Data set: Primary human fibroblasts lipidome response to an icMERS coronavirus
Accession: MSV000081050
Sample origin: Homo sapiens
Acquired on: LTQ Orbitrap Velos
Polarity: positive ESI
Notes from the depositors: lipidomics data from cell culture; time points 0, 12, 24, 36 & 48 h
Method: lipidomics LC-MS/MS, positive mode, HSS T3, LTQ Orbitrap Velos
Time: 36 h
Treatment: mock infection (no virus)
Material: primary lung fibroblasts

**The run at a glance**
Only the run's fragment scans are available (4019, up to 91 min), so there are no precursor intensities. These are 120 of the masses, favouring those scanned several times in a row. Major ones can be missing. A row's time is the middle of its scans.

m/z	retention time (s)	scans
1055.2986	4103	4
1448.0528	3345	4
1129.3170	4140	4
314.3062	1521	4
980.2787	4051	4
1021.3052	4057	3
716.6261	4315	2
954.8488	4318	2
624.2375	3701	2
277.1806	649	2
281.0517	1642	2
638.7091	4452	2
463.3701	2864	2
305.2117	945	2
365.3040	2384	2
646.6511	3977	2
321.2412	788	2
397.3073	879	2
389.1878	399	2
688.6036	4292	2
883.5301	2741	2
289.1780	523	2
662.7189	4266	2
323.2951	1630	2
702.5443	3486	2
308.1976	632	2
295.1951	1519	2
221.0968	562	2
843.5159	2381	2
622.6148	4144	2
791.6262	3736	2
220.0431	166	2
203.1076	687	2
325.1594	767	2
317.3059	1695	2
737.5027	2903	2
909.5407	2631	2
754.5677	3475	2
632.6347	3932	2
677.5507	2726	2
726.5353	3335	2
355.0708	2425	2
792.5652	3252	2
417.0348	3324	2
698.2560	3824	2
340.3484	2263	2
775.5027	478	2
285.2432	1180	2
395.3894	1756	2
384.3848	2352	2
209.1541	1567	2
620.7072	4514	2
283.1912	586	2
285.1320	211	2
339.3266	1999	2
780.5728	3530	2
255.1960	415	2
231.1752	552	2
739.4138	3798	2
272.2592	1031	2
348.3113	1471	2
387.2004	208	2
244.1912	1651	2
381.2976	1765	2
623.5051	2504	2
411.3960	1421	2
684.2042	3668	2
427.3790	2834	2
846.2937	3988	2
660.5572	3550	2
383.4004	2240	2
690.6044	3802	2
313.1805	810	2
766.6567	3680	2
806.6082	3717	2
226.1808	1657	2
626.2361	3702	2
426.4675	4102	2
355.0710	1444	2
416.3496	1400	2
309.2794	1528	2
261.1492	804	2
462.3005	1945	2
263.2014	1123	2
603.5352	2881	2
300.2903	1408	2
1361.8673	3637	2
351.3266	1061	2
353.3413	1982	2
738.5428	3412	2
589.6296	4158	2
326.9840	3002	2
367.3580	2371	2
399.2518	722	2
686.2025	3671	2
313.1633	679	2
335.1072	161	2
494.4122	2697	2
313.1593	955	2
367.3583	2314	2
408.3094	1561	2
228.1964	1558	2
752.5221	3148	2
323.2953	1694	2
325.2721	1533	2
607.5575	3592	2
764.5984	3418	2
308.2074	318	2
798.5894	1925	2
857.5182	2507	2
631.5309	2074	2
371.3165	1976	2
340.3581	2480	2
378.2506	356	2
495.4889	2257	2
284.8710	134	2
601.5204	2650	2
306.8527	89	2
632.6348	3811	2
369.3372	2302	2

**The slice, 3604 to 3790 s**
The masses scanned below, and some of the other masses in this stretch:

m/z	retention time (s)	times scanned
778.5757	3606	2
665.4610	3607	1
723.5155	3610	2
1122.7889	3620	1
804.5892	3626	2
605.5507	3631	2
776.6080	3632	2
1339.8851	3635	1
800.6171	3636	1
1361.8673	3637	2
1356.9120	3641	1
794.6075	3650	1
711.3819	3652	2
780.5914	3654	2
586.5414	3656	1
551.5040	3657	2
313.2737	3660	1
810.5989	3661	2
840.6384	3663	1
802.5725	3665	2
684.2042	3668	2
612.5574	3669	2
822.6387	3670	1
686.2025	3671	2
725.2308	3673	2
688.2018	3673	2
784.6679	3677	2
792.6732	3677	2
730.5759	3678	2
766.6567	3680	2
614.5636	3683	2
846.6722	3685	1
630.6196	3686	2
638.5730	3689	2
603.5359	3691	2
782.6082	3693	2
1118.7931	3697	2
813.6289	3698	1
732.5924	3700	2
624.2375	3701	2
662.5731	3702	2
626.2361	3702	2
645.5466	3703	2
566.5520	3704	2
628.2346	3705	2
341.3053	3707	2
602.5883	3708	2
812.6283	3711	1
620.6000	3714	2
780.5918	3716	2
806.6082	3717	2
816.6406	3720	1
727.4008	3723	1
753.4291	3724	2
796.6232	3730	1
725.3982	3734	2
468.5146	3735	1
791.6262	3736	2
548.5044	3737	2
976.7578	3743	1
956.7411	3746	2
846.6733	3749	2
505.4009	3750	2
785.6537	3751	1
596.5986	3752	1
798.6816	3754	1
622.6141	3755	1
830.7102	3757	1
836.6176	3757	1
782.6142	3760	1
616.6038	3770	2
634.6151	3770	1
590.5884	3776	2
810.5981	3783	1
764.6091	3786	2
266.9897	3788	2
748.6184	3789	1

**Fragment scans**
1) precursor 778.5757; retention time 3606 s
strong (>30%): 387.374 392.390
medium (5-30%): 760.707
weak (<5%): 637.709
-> Composition C45H81NO7P+; not identified further. Class: Glycerophospholipids. This scan alone may not settle the call.
Fragment ions:
m/z 392.390 C26H50NO+

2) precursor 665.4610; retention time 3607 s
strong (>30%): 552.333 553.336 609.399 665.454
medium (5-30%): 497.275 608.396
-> Ion formula probably C42H64O4P+. What was isolated is the M+2 isotope of that ion.

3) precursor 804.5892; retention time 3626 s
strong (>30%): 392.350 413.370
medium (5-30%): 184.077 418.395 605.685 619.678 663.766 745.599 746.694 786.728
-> Composition C47H83NO7P+; not identified further. This scan alone may not settle the call.

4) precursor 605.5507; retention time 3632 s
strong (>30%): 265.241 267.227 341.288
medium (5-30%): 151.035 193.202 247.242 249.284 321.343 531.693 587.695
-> Composition C39H73O4+; not identified further. This scan alone may not settle the call. Some main peaks are unassigned, so the spectrum may be mixed.

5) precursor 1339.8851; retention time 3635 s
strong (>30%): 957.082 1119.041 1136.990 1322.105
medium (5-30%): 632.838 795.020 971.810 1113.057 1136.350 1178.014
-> Ion formula probably C68H127N2O23+. This ion alone may not settle the call. Some main peaks are unassigned, so the spectrum may be mixed.

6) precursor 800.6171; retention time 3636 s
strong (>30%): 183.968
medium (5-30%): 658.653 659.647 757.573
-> Ion formula probably C45H87NO8P+. This scan alone may not settle the call. Some main peaks are unassigned, so the spectrum may be mixed.

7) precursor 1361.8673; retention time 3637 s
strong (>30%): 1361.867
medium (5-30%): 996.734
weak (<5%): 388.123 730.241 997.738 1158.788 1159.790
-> Ion C68H126N2NaO23+, likely [M+Na]+ of C68H126N2O23; structure open.
Fragment ions:
m/z 1361.867 C68H126N2NaO23+ precursor
m/z 1158.788 C60H113NNaO18+
Ranked candidates for C68H126N2O23 [M+Na]+:
Gb4Cer d18:1/24:0, CCCCCCCCCCCCCC=CC(O)C(COC1OC(CO)C(OC2OC(CO)C(OC3OC(CO)C(O)C(OC4OC(CO)C(O)C(O)C4NC(C)=O)C3O)C(O)C2O)C(O)C1O)NC(=O)CCCCCCCCCCCCCCCCCCCCCCC, p=0.12
other, p=0.88

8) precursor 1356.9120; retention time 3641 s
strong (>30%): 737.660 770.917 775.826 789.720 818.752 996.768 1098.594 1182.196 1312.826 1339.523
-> Appears at about the same time as scan 7, and the two masses fit one molecule, C68H126N2O23, as [M+Na]+ there and [M+NH4]+ here. That would make the ion C68H130N3O23+.

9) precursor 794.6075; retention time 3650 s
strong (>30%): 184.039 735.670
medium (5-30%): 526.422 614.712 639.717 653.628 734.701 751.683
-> A weak lead: PC O-38:5, C46H84NO7P, [M+H]+.

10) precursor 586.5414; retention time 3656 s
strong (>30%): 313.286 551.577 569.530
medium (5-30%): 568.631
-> Ion formula probably C35H72NO5+. This scan alone may not settle the call. Some main peaks are unassigned, so the spectrum may be mixed.

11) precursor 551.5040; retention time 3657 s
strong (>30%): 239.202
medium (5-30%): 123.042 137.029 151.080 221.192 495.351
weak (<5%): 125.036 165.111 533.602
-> Ion formula probably C35H67O4+.

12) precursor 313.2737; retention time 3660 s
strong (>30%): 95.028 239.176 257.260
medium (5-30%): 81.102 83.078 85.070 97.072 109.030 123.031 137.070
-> Ion formula probably C19H37O3+. This scan alone may not settle the call. Some main peaks are unassigned, so the spectrum may be mixed.

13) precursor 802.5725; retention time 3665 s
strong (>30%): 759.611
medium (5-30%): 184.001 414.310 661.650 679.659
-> Ion formula probably C45H82NNaO7P+. This scan alone may not settle the call. Some main peaks are unassigned, so the spectrum may be mixed.

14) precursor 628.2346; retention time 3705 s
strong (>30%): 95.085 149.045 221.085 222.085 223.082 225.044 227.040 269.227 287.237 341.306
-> Low-mass fragments fit 95.085 C7H11+.

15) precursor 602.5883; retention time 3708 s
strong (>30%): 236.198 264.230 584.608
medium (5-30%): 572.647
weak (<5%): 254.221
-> Composition C40H76NO2+; not identified further. This scan alone may not settle the call. Some main peaks are unassigned, so the spectrum may be mixed.

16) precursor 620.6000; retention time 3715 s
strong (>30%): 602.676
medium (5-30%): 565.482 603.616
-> Likely inorganic or metal-containing ion.

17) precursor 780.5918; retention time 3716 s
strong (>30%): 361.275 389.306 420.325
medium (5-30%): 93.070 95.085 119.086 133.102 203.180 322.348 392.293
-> Composition C45H83NO7P+; not identified further. Class: Glycerophospholipids.
Fragment ions:
m/z 420.325 C22H47NO4P+
m/z 392.293 C20H43NO4P+
m/z 389.306 C25H41O3+
m/z 361.275 C23H37O3+
m/z 322.348 C22H44N+
m/z 203.180 C15H23+
m/z 133.102 C10H13+
m/z 119.086 C9H11+
m/z 95.085 C7H11+
m/z 93.070 C7H9+

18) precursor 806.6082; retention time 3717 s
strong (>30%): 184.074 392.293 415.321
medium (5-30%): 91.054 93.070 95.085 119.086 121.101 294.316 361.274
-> Composition C47H85NO7P+; not identified further.
Fragment ions:
m/z 415.321 C27H43O3+
m/z 392.293 C20H43NO4P+
m/z 361.274 C23H37O3+
m/z 294.316 C20H40N+
m/z 184.074 C5H15NO4P+
m/z 121.101 C9H13+
m/z 119.086 C9H11+
m/z 95.085 C7H11+
m/z 93.070 C7H9+
m/z 91.054 C7H7+

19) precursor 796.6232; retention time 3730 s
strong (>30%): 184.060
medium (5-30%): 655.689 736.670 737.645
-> Ion formula probably C46H87NO7P+. This scan alone may not settle the call.
Fragment ions:
m/z 184.060 C8H10NO4+

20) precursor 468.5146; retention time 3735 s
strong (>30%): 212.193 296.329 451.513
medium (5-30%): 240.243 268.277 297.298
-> Ion formula probably C31H66NO+.

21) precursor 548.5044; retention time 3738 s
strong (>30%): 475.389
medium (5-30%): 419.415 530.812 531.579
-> Ion formula probably C35H66NO3+. This scan alone may not settle the call. Some main peaks are unassigned, so the spectrum may be mixed.

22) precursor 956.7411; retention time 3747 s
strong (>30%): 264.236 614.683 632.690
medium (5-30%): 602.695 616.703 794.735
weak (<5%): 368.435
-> Composition C54H102NO12+; not identified further. This scan alone may not settle the call.

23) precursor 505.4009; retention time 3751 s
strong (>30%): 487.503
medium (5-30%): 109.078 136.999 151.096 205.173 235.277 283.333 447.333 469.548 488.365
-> Ion formula probably C30H53N2O4+. This scan alone may not settle the call. Some main peaks are unassigned, so the spectrum may be mixed.

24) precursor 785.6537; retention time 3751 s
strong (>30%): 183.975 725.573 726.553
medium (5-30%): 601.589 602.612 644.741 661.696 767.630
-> Ion formula probably C45H90N2O6P+.

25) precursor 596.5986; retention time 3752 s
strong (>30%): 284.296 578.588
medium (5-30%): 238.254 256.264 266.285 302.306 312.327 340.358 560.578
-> Lipid Cer 38:0;O2 (C38H77NO3, [M+H]+), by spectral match. Class: ceramide.
Fragment ions:
m/z 578.588 C38H76NO2+ (H2O lost)
m/z 560.578 C38H74NO+ (2 H2O lost)
m/z 340.358 C22H46NO+
m/z 312.327 C20H42NO+
m/z 302.306 C18H40NO2+
m/z 284.296 C18H38NO+
m/z 266.285 C18H36N+
m/z 256.264 C16H34NO+
m/z 238.254 C16H32N+

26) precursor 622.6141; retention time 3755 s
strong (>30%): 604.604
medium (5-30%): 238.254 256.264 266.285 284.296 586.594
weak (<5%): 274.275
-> Ion C40H80NO3+, likely [M+H]+ of C40H79NO3; structure open. Class: Sphingolipids.
Fragment ions:
m/z 604.604 C40H78NO2+ (H2O lost)
m/z 586.594 C40H76NO+ (2 H2O lost)
m/z 284.296 C18H38NO+
m/z 274.275 C16H36NO2+
m/z 266.285 C18H36N+
m/z 256.264 C16H34NO+
m/z 238.254 C16H32N+

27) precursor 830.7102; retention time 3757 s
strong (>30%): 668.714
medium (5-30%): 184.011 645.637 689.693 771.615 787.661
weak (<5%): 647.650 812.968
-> Ion formula probably C48H96NO9+. This scan alone may not settle the call.

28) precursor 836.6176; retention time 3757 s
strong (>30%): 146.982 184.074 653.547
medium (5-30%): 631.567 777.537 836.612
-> A weak lead: PC 40:5, C48H86NO8P, [M+H]+. The call may need more than this one scan.
Fragment ions:
m/z 836.612 C48H87NO8P+ precursor
m/z 653.547 C36H78O7P+ (C12H9NO lost)
m/z 631.567 C41H75O4+
m/z 184.074 C5H15NO4P+

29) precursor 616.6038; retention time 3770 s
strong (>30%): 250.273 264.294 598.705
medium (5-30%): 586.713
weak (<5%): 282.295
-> Composition C41H78NO2+; not identified further. This scan alone may not settle the call. Some main peaks are unassigned, so the spectrum may be mixed.

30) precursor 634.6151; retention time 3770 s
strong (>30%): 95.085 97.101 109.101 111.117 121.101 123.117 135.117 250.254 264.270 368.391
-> Level 3: Cer 41:2;O2 | C41H79NO3 | [M+H]+. Only the total of carbons and double bonds is known.
Fragment ions:
m/z 368.391 C24H50NO+
m/z 264.270 C18H34N+
m/z 250.254 C17H32N+
m/z 135.117 C10H15+
m/z 123.117 C9H15+
m/z 121.101 C9H13+
m/z 111.117 C8H15+
m/z 109.101 C8H13+
m/z 97.101 C7H13+
m/z 95.085 C7H11+

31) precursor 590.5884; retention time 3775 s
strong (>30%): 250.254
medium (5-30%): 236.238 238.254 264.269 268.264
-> Composition C39H76NO2+; not identified further. Class: Sphingolipids.
Fragment ions:
m/z 268.264 C17H34NO+
m/z 264.269 C18H34N+
m/z 250.254 C17H32N+
m/z 238.254 C16H32N+
m/z 236.238 C16H30N+

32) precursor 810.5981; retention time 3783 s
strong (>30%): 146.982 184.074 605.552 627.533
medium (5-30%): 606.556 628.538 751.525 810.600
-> Ion formula probably C44H86NNaO8P+. This scan alone may not settle the call.
Fragment ions:
m/z 810.600 C44H86NNaO8P+ precursor
m/z 751.525 C41H77NaO8P+ (C3H9N lost)
m/z 627.533 C39H72NaO4+ (C5H14NO4P lost)
m/z 605.552 C39H73O4+
m/z 146.982 C2H5NaO4P+

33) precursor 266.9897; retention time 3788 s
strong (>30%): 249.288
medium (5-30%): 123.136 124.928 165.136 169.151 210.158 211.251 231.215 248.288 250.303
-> Likely inorganic or metal-containing ion. This scan alone may not settle the call.

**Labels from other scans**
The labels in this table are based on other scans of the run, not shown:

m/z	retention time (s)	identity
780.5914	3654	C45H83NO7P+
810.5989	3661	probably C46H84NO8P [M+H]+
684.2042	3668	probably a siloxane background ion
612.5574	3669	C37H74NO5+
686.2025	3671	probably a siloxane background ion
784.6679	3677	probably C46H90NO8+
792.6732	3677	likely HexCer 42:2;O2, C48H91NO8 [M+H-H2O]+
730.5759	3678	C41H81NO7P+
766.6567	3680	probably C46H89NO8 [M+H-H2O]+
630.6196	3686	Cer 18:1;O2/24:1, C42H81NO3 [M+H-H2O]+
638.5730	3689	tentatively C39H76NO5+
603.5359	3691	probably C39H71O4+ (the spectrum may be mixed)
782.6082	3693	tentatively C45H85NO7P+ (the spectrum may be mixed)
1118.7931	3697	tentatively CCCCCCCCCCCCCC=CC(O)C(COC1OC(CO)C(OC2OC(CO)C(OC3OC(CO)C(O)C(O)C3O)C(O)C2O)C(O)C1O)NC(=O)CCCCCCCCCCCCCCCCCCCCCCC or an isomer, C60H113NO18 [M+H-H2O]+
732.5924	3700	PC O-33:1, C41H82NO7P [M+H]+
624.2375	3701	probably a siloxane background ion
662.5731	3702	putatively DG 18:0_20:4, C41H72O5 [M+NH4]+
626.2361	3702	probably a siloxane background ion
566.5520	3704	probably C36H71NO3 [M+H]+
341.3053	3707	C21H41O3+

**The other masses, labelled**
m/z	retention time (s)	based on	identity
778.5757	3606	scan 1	probably C45H81NO7P+
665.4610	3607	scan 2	perhaps an isotope peak of C42H64O4P+
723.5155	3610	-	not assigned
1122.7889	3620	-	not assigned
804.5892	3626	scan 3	probably C47H83NO7P+
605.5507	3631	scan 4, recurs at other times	probably C39H73O4+ (the spectrum may be mixed) (perhaps background, or a peak's tail)
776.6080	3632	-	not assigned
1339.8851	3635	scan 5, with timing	probably [M+H]+ of the molecule that gives 1361.8673 (C68H126N2O23)
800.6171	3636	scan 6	tentatively C45H87NO8P+ (the spectrum may be mixed)
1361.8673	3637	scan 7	probably C68H126N2O23 [M+Na]+
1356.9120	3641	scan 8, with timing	probably [M+NH4]+ of the molecule that gives 1361.8673 (C68H126N2O23)
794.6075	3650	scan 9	tentatively PC O-38:5, C46H84NO7P [M+H]+
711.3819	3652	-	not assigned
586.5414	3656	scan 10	tentatively C35H72NO5+ (the spectrum may be mixed)
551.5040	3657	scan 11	tentatively C35H67O4+
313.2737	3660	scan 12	tentatively C19H37O3+ (the spectrum may be mixed)
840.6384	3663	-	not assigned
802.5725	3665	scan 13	tentatively C45H82NNaO7P+ (the spectrum may be mixed)
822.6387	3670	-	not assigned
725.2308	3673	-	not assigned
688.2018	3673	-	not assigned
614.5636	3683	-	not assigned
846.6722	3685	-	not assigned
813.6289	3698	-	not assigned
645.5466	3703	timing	probably [M+H]+ of the molecule that gives 662.5731 (putatively DG 18:0_20:4)
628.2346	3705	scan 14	not assigned
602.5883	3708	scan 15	probably C40H76NO2+ (the spectrum may be mixed)
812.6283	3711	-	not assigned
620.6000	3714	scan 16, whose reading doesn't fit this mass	not assigned
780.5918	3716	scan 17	C45H83NO7P+
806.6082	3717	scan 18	C47H85NO7P+
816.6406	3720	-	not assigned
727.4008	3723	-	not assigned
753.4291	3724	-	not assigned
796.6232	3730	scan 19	tentatively C46H87NO7P+
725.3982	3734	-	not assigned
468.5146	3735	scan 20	tentatively C31H66NO+
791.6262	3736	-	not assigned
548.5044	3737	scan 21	tentatively C35H66NO3+ (the spectrum may be mixed)
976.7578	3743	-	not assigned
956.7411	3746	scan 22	probably C54H102NO12+
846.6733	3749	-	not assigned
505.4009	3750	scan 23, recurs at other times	tentatively C30H53N2O4+ (the spectrum may be mixed) (perhaps background, or a peak's tail)
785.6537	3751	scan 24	tentatively C45H90N2O6P+
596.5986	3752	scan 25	putatively Cer 38:0;O2, C38H77NO3 [M+H]+
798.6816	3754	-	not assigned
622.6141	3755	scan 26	probably C40H79NO3 [M+H]+
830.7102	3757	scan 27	tentatively C48H96NO9+
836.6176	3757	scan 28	tentatively PC 40:5, C48H86NO8P [M+H]+
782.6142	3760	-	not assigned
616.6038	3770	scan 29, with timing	probably [M+H-H2O]+ of the molecule that gives 634.6151 (Cer 41:2;O2)
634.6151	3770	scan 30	Cer 41:2;O2, C41H79NO3 [M+H]+
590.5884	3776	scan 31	C39H76NO2+
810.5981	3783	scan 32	tentatively C44H86NNaO8P+
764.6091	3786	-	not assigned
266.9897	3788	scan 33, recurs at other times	probably an inorganic or metal-containing ion (perhaps background, or a peak's tail)
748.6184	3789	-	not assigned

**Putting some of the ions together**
- At 3637 s, 3 masses probably come from one molecule, C68H126N2O23: 1361.8673 [M+Na]+, 1339.8851 [M+H]+ and 1356.9120 [M+NH4]+.
- At 3702 s, 2 masses probably come from one molecule, putatively DG 18:0_20:4 (C41H72O5): 662.5731 [M+NH4]+ and 645.5466 [M+H]+.
- At 3770 s, 2 masses probably come from one molecule, Cer 41:2;O2 (C41H79NO3): 634.6151 [M+H]+ and 616.6038 [M+H-H2O]+.